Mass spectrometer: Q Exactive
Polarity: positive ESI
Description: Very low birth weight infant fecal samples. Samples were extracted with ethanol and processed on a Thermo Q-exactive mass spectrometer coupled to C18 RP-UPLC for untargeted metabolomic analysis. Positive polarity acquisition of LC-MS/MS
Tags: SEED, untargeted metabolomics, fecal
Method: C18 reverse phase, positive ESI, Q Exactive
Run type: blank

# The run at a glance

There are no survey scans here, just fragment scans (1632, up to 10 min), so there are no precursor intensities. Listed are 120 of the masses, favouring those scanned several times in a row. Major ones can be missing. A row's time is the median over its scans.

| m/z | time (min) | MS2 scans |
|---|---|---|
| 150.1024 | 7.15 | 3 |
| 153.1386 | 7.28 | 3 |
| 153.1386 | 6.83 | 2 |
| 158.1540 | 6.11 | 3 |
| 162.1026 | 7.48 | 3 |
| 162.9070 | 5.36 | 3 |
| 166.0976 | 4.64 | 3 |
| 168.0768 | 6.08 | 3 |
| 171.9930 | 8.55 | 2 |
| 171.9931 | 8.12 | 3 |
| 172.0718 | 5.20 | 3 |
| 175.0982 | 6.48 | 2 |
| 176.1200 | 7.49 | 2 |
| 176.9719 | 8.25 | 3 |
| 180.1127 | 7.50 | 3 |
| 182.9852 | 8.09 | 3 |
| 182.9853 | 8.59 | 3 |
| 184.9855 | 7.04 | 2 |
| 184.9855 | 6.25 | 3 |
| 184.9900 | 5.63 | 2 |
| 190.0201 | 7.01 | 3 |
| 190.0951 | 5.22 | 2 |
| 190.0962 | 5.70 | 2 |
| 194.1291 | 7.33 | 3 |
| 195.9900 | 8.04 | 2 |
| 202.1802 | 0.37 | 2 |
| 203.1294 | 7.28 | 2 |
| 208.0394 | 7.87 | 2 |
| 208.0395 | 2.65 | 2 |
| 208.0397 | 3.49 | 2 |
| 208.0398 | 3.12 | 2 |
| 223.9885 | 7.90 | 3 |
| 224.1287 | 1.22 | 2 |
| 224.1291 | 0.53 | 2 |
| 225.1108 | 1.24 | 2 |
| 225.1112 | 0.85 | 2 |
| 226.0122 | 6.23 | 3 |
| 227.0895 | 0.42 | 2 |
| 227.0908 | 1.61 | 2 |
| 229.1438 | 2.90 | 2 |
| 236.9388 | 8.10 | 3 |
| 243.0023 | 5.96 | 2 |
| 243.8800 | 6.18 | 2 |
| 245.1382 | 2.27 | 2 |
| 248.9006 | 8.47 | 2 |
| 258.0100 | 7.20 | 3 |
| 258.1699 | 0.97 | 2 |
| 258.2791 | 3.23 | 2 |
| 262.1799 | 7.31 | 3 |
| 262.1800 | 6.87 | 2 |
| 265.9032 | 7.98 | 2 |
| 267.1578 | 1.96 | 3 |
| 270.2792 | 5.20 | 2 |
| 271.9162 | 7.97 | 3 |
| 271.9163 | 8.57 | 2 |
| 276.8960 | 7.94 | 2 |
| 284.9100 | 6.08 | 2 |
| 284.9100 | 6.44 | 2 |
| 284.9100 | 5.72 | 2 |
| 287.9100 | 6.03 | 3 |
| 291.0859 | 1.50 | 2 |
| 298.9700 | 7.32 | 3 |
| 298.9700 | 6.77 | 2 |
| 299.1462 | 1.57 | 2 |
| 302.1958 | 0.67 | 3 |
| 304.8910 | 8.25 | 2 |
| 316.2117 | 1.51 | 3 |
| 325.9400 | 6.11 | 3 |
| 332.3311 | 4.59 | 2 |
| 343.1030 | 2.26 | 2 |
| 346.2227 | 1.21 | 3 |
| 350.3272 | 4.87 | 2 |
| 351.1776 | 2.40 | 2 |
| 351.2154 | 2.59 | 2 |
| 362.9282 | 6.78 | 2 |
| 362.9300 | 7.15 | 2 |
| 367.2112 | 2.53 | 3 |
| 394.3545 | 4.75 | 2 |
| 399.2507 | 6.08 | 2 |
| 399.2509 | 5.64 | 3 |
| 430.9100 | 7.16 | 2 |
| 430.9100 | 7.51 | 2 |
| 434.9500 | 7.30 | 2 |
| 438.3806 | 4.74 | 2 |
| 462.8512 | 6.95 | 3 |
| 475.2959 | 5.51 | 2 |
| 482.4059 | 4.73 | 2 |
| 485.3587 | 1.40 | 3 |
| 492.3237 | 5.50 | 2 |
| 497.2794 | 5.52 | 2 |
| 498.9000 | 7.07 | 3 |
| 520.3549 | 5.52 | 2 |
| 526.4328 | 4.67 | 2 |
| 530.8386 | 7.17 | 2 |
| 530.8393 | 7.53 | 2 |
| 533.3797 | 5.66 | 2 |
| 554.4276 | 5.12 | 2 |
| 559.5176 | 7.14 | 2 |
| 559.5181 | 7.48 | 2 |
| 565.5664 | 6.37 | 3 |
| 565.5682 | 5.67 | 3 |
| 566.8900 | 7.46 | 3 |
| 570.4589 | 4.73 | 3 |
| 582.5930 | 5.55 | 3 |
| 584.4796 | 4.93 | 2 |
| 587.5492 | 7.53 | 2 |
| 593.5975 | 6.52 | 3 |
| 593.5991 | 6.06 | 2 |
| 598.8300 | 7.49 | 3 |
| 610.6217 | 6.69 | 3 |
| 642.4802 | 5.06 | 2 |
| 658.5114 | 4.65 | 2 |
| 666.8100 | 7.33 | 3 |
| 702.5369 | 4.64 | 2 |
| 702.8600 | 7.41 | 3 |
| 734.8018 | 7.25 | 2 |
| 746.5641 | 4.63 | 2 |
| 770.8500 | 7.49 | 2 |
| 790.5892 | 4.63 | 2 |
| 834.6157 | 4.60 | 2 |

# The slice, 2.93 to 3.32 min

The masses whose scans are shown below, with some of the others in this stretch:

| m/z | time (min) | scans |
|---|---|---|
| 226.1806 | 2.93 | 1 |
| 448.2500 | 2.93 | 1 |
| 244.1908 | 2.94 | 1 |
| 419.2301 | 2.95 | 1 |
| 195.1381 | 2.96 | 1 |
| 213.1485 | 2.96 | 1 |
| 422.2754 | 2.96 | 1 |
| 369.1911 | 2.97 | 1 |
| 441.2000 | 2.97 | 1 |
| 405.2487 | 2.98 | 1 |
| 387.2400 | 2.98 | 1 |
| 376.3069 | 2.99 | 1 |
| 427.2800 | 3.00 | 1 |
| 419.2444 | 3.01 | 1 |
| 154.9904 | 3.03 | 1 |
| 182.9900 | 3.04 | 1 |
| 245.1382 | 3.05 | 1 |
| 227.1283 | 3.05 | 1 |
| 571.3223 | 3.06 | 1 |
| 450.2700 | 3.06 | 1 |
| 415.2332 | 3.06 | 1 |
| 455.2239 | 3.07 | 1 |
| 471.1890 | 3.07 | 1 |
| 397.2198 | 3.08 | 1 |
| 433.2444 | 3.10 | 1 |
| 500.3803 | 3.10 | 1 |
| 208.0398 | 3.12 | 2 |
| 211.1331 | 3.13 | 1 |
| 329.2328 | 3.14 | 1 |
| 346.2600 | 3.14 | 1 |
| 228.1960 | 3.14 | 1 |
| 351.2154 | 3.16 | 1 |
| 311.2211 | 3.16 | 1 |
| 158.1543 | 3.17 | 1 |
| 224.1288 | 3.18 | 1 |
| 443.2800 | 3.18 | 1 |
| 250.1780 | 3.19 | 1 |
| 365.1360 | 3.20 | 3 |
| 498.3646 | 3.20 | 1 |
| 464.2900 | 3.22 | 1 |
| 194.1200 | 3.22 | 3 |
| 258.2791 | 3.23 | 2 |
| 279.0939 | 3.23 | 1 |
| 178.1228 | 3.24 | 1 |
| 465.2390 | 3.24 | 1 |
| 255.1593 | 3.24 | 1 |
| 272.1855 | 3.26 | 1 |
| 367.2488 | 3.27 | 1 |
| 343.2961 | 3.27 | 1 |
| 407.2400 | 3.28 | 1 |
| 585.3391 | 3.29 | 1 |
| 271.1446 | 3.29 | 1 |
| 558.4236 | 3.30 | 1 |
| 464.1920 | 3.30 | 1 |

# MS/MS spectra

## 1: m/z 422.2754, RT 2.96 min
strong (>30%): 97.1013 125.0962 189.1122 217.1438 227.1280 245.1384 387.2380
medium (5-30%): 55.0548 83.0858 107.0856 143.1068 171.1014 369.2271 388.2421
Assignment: Ion formula probably C20H40NO8+.
Fragment ions:
  387.2380 C20H35O7+ loss of H2O + NH3
  369.2271 C20H33O6+ loss of 2 H2O + NH3
  245.1384 C12H21O5+
  227.1280 C12H19O4+
  217.1438 C11H21O4+
  189.1122 C9H17O4+
  171.1014 C9H15O3+
  143.1068 C8H15O2+
  125.0962 C8H13O+
  107.0856 C8H11+
  97.1013 C7H13+
  83.0858 C6H11+
  55.0548 C4H7+

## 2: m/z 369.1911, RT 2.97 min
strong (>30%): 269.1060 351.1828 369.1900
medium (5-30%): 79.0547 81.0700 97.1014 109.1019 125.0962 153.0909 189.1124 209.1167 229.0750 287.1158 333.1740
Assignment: Fragments with one fitting formula: 109.1019 C8H13+, 97.1014 C7H13+, 81.0700 C6H9+, 79.0547 C6H7+.

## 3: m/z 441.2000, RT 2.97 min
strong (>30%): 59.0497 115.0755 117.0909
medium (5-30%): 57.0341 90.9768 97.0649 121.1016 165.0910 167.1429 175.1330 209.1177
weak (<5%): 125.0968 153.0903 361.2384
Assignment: Fragments with one fitting formula: 121.1016 C9H13+, 59.0497 C3H7O+, 57.0341 C3H5O+.

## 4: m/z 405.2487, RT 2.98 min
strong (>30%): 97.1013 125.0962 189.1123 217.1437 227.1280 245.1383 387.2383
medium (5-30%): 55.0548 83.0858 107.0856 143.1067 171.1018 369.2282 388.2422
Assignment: Ion formula probably C20H37O8+.
Fragment ions:
  387.2383 C20H35O7+ loss of H2O
  369.2282 C20H33O6+ loss of 2 H2O
  245.1383 C12H21O5+
  227.1280 C12H19O4+
  217.1437 C11H21O4+
  189.1123 C9H17O4+
  171.1018 C9H15O3+
  143.1067 C8H15O2+
  125.0962 C8H13O+
  107.0856 C8H11+
  97.1013 C7H13+
  83.0858 C6H11+
  55.0548 C4H7+

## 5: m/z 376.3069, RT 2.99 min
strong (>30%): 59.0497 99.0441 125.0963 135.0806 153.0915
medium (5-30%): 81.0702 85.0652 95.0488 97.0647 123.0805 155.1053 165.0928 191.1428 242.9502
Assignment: C20H42NO5+; most likely C20H38O5 as [M+NH4]+. No structure assigned. A better scan would help confirm this.
Fragment ions:
  191.1428 C13H19O+
  153.0915 C9H13O2+
  135.0806 C9H11O+
  125.0963 C8H13O+
  123.0805 C8H11O+
  99.0441 C5H7O2+
  97.0647 C6H9O+
  95.0488 C6H7O+
  85.0652 C5H9O+
  81.0702 C6H9+
  59.0497 C3H7O+

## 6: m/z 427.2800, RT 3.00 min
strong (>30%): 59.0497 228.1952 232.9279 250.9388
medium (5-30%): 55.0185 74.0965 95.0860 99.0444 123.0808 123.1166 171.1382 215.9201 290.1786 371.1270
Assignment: Fragments with one fitting formula: 123.1166 C9H15+, 123.0808 C8H11O+, 99.0444 C5H7O2+, 95.0860 C7H11+, 74.0965 C4H12N+, 59.0497 C3H7O+, 55.0185 C3H3O+.

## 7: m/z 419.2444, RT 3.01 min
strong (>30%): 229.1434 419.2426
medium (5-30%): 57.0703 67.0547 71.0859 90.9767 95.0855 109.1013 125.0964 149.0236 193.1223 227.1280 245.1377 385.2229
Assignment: Fragments with one fitting formula: 125.0964 C8H13O+, 109.1013 C8H13+, 95.0855 C7H11+, 71.0859 C5H11+, 67.0547 C5H7+, 57.0703 C4H9+.

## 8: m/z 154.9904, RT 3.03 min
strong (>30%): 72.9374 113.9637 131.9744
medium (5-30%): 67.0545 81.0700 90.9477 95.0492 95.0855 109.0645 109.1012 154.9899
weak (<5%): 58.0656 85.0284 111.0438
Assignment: Likely iron adduct ion: FeC4H7N2O+.

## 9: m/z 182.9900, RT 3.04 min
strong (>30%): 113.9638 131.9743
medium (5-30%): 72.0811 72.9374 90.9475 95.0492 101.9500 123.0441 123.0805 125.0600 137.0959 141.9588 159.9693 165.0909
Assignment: Likely inorganic or metal-containing ion. A better scan would help confirm this.

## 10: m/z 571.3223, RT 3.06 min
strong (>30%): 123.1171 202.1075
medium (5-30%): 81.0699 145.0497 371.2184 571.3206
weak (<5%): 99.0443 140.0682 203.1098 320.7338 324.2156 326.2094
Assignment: Fragments with one fitting formula: 123.1171 C9H15+, 81.0699 C6H9+.

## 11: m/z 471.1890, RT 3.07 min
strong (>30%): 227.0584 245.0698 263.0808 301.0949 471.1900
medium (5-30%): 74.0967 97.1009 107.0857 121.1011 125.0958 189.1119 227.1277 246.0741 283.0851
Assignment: Fragments with one fitting formula: 121.1011 C9H13+, 107.0857 C8H11+, 97.1009 C7H13+, 74.0967 C4H12N+.

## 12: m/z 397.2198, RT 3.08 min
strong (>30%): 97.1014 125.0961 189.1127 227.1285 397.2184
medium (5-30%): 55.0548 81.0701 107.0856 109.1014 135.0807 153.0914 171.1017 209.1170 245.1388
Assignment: Ranked ion formulas (unconfirmed): C21H33O7+, score 0.22. Fragments with one fitting formula: 109.1014 C8H13+, 107.0856 C8H11+, 97.1014 C7H13+, 81.0701 C6H9+, 55.0548 C4H7+.

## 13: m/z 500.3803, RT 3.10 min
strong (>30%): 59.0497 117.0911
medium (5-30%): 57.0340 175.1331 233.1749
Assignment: [M+NH4]+ of C24H50O9, probably PPG (8), CC(O)COC(C)COC(C)COC(C)COC(C)COC(C)COC(C)COC(C)CO.
Fragment ions:
  233.1749 C12H25O4+
  175.1331 C9H19O3+
  117.0911 C6H13O2+
  59.0497 C3H7O+
  57.0340 C3H5O+
Structure candidates for C24H50O9 [M+NH4]+, most likely first:
  PPG (8), CC(O)COC(C)COC(C)COC(C)COC(C)COC(C)COC(C)COC(C)CO 0.72
  CC(O)COC(C)COC(C)COC(C)COCC(C)OCC(C)OCC(C)OCC(C)O 0.06
  not listed 0.22

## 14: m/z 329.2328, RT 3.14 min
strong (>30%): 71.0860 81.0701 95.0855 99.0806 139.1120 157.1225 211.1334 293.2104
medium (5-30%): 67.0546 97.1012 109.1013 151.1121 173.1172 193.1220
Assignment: C18H33O5+; most likely C18H32O5 as [M+H]+. No structure assigned.
Fragment ions:
  293.2104 C18H29O3+ loss of 2 H2O
  211.1334 C12H19O3+
  173.1172 C9H17O3+
  157.1225 C9H17O2+
  151.1121 C10H15O+
  139.1120 C9H15O+
  109.1013 C8H13+
  99.0806 C6H11O+
  97.1012 C7H13+
  95.0855 C7H11+
  81.0701 C6H9+
  71.0860 C5H11+
  67.0546 C5H7+

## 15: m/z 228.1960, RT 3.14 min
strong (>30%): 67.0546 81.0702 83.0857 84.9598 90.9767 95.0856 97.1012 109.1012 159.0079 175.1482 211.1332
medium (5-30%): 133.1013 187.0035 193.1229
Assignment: Ion formula probably C13H26NO2+.
Fragment ions:
  175.1482 C13H19+ loss of 2 H2O + NH3
  133.1013 C10H13+
  109.1012 C8H13+
  97.1012 C7H13+
  95.0856 C7H11+
  83.0857 C6H11+
  81.0702 C6H9+
  67.0546 C5H7+

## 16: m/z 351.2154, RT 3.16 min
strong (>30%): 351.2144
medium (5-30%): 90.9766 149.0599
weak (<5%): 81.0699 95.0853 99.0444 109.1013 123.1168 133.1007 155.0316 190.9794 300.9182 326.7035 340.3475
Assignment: Appears at about the same time as scan 14, and together they fit one molecule, C18H32O5, as [M+H]+ there and [M+Na]+ here. Going by this scan only: Composition C20H31O5+; not identified further. A better scan would help confirm this.

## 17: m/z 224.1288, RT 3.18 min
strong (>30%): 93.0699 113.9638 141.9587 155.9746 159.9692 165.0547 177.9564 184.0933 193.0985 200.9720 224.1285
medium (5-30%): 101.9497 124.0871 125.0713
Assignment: Ion formula probably C12H18NO3+. A better scan would help confirm this. Much of the strong signal is not assigned to this ion.

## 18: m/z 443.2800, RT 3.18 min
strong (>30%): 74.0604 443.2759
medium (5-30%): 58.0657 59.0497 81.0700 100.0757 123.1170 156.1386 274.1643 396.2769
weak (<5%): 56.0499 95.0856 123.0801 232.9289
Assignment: Ion formula probably C27H39O5+. A better scan would help confirm this. Much of the strong signal is not assigned to this ion.

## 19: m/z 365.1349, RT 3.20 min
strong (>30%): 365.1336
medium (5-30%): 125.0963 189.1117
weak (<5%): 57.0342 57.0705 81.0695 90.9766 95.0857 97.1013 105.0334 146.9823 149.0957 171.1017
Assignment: Ion formula probably C20H22NaO5+. A better scan would help confirm this.
Fragment ions:
  365.1336 C20H22NaO5+ precursor
  189.1117 C9H17O4+
  171.1017 C9H15O3+
  149.0957 C10H13O+
  125.0963 C8H13O+
  105.0334 C7H5O+
  97.1013 C7H13+
  95.0857 C7H11+
  81.0695 C6H9+
  57.0705 C4H9+
  57.0342 C3H5O+

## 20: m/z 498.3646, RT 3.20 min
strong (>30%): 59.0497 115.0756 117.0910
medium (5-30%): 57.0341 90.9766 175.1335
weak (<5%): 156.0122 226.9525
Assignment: C24H52NO9+; most likely C24H48O9 as [M+NH4]+. No structure assigned. Likely class: Organooxygen compounds.
Fragment ions:
  175.1335 C9H19O3+
  117.0910 C6H13O2+
  115.0756 C6H11O2+
  59.0497 C3H7O+
  57.0341 C3H5O+

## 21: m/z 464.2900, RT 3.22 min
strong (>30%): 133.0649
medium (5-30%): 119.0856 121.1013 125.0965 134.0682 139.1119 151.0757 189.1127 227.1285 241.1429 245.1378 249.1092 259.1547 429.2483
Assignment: Fragments with one fitting formula: 125.0965 C8H13O+, 121.1013 C9H13+, 119.0856 C9H11+.

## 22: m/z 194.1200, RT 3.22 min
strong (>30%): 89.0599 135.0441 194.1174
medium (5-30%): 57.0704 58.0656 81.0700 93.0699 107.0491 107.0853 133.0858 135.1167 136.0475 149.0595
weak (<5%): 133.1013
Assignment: C11H16NO2+; most likely C11H15NO2 as [M+H]+. No structure assigned.
Fragment ions:
  194.1174 C11H16NO2+ precursor
  149.0595 C9H9O2+ loss of C2H7N
  135.1167 C10H15+ loss of CHNO2
  135.0441 C8H7O2+ loss of C3H9N
  133.1013 C10H13+ loss of CH3NO2
  107.0853 C8H11+ loss of C3H5NO2
  107.0491 C7H7O+ loss of C4H9NO
  93.0699 C7H9+
  81.0700 C6H9+
  58.0656 C3H8N+
  57.0704 C4H9+

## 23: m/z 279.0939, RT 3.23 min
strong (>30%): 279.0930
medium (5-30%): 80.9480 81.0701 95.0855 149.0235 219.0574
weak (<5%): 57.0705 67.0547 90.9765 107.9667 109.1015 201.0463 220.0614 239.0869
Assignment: Composition C18H16OP+; not identified further.

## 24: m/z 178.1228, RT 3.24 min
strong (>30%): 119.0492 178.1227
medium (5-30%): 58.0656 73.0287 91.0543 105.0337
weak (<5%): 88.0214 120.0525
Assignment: C11H16NO+; most likely C11H16NO as [M]+. No structure assigned.
Fragment ions:
  178.1227 C11H16NO+ precursor
  119.0492 C8H7O+ loss of C3H9N
  105.0337 C7H5O+ loss of C4H11N
  91.0543 C7H7+ loss of C4H9NO
  58.0656 C3H8N+
Structure candidates for C11H16NO [M]+, most likely first:
  trimethyl(phenacyl)azanium, C[N+](C)(C)CC(=O)c1ccccc1 0.52
  not listed 0.48

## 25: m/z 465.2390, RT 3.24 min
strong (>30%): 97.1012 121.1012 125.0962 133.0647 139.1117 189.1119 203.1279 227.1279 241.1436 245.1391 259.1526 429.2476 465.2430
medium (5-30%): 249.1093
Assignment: Fragments with one fitting formula: 121.1012 C9H13+, 97.1012 C7H13+.

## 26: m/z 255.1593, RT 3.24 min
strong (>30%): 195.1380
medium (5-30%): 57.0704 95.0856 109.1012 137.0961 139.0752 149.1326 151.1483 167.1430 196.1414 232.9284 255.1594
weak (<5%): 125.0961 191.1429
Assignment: C14H23O4+; most likely C14H22O4 as [M+H]+. No structure assigned.
Fragment ions:
  255.1594 C14H23O4+ precursor
  195.1380 C12H19O2+ loss of C2H4O2
  191.1429 C13H19O+ loss of CH2O2 + H2O
  167.1430 C11H19O+ loss of C3H4O3
  151.1483 C11H19+
  149.1326 C11H17+
  139.0752 C8H11O2+
  137.0961 C9H13O+
  125.0961 C8H13O+
  109.1012 C8H13+
  95.0856 C7H11+
  57.0704 C4H9+

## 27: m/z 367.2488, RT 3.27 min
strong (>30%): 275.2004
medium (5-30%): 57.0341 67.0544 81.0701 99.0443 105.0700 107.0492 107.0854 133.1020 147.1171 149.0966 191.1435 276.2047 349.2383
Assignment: Tentatively the lipid MG 18:4;O (C21H34O5, [M+H]+).
Fragment ions:
  349.2383 C21H33O4+ loss of H2O
  275.2004 C18H27O2+ loss of C3H8O3
  191.1435 C13H19O+
  149.0966 C10H13O+
  147.1171 C11H15+
  133.1020 C10H13+
  107.0854 C8H11+
  107.0492 C7H7O+
  105.0700 C8H9+
  99.0443 C5H7O2+
  81.0701 C6H9+
  67.0544 C5H7+
  57.0341 C3H5O+

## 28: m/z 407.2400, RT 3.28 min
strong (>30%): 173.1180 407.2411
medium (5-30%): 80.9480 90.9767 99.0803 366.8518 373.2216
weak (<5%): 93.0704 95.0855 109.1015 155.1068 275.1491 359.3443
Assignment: Ion formula probably C21H36NaO6+. Another ion of the same compound would help confirm this.
Fragment ions:
  407.2411 C21H36NaO6+ precursor
  275.1491 C13H23O6+
  173.1180 C9H17O3+
  155.1068 C9H15O2+
  109.1015 C8H13+
  99.0803 C6H11O+
  95.0855 C7H11+
  93.0704 C7H9+

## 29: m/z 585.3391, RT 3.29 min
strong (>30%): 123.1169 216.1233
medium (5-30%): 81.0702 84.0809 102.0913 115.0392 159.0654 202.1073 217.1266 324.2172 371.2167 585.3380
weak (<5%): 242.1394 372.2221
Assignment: Ion formula probably C29H49N2O10+.
Fragment ions:
  585.3380 C29H49N2O10+ precursor
  371.2167 C18H31N2O6+
  324.2172 C18H30NO4+
  242.1394 C12H20NO4+
  216.1233 C10H18NO4+
  202.1073 C9H16NO4+
  159.0654 C7H11O4+
  123.1169 C9H15+
  115.0392 C5H7O3+
  102.0913 C5H12NO+
  84.0809 C5H10N+
  81.0702 C6H9+

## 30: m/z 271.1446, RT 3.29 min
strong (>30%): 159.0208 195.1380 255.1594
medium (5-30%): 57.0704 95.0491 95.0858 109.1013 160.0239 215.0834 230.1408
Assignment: Ion formula probably C14H24O3P+. Likely class: Benzene and substituted derivatives.
Fragment ions:
  215.0834 C10H16O3P+ loss of C4H8
  159.0208 C6H8O3P+
  109.1013 C8H13+
  95.0858 C7H11+
  57.0704 C4H9+
Structure candidates for C14H23O3P [M+H]+, most likely first:
  bis(2-methylpropyl) phenyl phosphite, CC(C)COP(OCC(C)C)Oc1ccccc1 0.05
  dibutyl phenyl phosphite, CCCCOP(OCCCC)Oc1ccccc1 0.05
  not listed 0.90

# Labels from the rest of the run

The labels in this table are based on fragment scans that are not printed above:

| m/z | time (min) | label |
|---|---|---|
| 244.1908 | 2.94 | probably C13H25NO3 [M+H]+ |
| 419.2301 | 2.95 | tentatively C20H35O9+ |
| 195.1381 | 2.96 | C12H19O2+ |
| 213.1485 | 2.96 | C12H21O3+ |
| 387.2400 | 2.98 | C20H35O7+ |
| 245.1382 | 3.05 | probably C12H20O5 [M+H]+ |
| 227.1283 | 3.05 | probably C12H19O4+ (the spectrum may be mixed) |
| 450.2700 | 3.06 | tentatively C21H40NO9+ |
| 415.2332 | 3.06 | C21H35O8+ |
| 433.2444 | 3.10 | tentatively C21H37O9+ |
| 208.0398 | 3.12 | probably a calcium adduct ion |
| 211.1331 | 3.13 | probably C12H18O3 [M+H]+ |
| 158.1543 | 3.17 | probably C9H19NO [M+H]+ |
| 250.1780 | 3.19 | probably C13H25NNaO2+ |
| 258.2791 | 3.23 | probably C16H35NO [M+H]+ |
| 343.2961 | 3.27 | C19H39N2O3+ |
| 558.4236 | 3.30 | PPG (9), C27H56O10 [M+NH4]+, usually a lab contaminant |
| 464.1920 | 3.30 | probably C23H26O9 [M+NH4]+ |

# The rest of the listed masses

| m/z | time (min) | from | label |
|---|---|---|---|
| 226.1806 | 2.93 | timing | probably [M+H-H2O]+ of the molecule that gives 244.1908 (C13H25NO3) |
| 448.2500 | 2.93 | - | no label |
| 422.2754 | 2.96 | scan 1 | tentatively C20H40NO8+ |
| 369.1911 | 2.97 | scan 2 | no label |
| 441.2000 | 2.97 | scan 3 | no label |
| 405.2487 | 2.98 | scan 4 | tentatively C20H37O8+ |
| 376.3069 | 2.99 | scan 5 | probably C20H38O5 [M+NH4]+ |
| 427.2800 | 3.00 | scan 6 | no label |
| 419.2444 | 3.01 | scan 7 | no label |
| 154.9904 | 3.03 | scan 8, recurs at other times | probably an iron adduct ion (perhaps background, or a peak's tail) |
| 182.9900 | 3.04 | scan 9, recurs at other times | probably an inorganic or metal-containing ion (perhaps background, or a peak's tail) |
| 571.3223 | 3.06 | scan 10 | no label |
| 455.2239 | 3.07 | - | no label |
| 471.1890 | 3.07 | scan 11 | no label |
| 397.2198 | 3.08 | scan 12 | no label |
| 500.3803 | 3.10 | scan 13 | likely PPG (8), C24H50O9 [M+NH4]+, usually a lab contaminant |
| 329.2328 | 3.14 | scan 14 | probably C18H32O5 [M+H]+ |
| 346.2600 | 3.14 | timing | probably [M+NH4]+ of the molecule that gives 329.2328 (C18H32O5) |
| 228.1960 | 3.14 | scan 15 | tentatively C13H26NO2+ |
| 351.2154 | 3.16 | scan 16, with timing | probably C20H31O5+, though it may just be [M+Na]+ of the molecule that gives 329.2328 (C18H32O5) |
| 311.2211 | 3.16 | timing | probably [M+H-H2O]+ of the molecule that gives 329.2328 (C18H32O5) |
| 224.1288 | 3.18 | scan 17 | tentatively C12H18NO3+ (the spectrum may be mixed) |
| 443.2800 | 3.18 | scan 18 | tentatively C27H39O5+ (the spectrum may be mixed) |
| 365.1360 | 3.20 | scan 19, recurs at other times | tentatively C20H22NaO5+ (perhaps background, or a peak's tail) |
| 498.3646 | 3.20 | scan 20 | probably C24H48O9 [M+NH4]+ |
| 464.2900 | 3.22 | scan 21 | no label |
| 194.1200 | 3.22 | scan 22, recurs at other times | probably C11H15NO2 [M+H]+ (perhaps background, or a peak's tail) |
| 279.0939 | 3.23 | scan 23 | probably C18H16OP+ |
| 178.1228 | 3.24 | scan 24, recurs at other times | probably C11H16NO [M]+ (perhaps background, or a peak's tail) |
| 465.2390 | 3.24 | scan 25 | no label |
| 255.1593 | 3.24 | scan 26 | probably C14H22O4 [M+H]+ |
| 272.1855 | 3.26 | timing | probably [M+NH4]+ of the molecule that gives 255.1593 (C14H22O4) |
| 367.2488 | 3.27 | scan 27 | tentatively MG 18:4;O, C21H34O5 [M+H]+ |
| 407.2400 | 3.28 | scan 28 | tentatively C21H36NaO6+ |
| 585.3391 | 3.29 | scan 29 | tentatively C29H49N2O10+ |
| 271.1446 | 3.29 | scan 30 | tentatively C14H24O3P+ |

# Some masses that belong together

- At 2.94 min, 2 masses probably come from one molecule, C13H25NO3: 244.1908 [M+H]+ and 226.1806 [M+H-H2O]+.
- At 3.14 min, 3 masses probably come from one molecule, C18H32O5: 329.2328 [M+H]+, 346.2600 [M+NH4]+ and 311.2211 [M+H-H2O]+.
- At 3.24 min, 2 masses probably come from one molecule, C14H22O4: 255.1593 [M+H]+ and 272.1855 [M+NH4]+.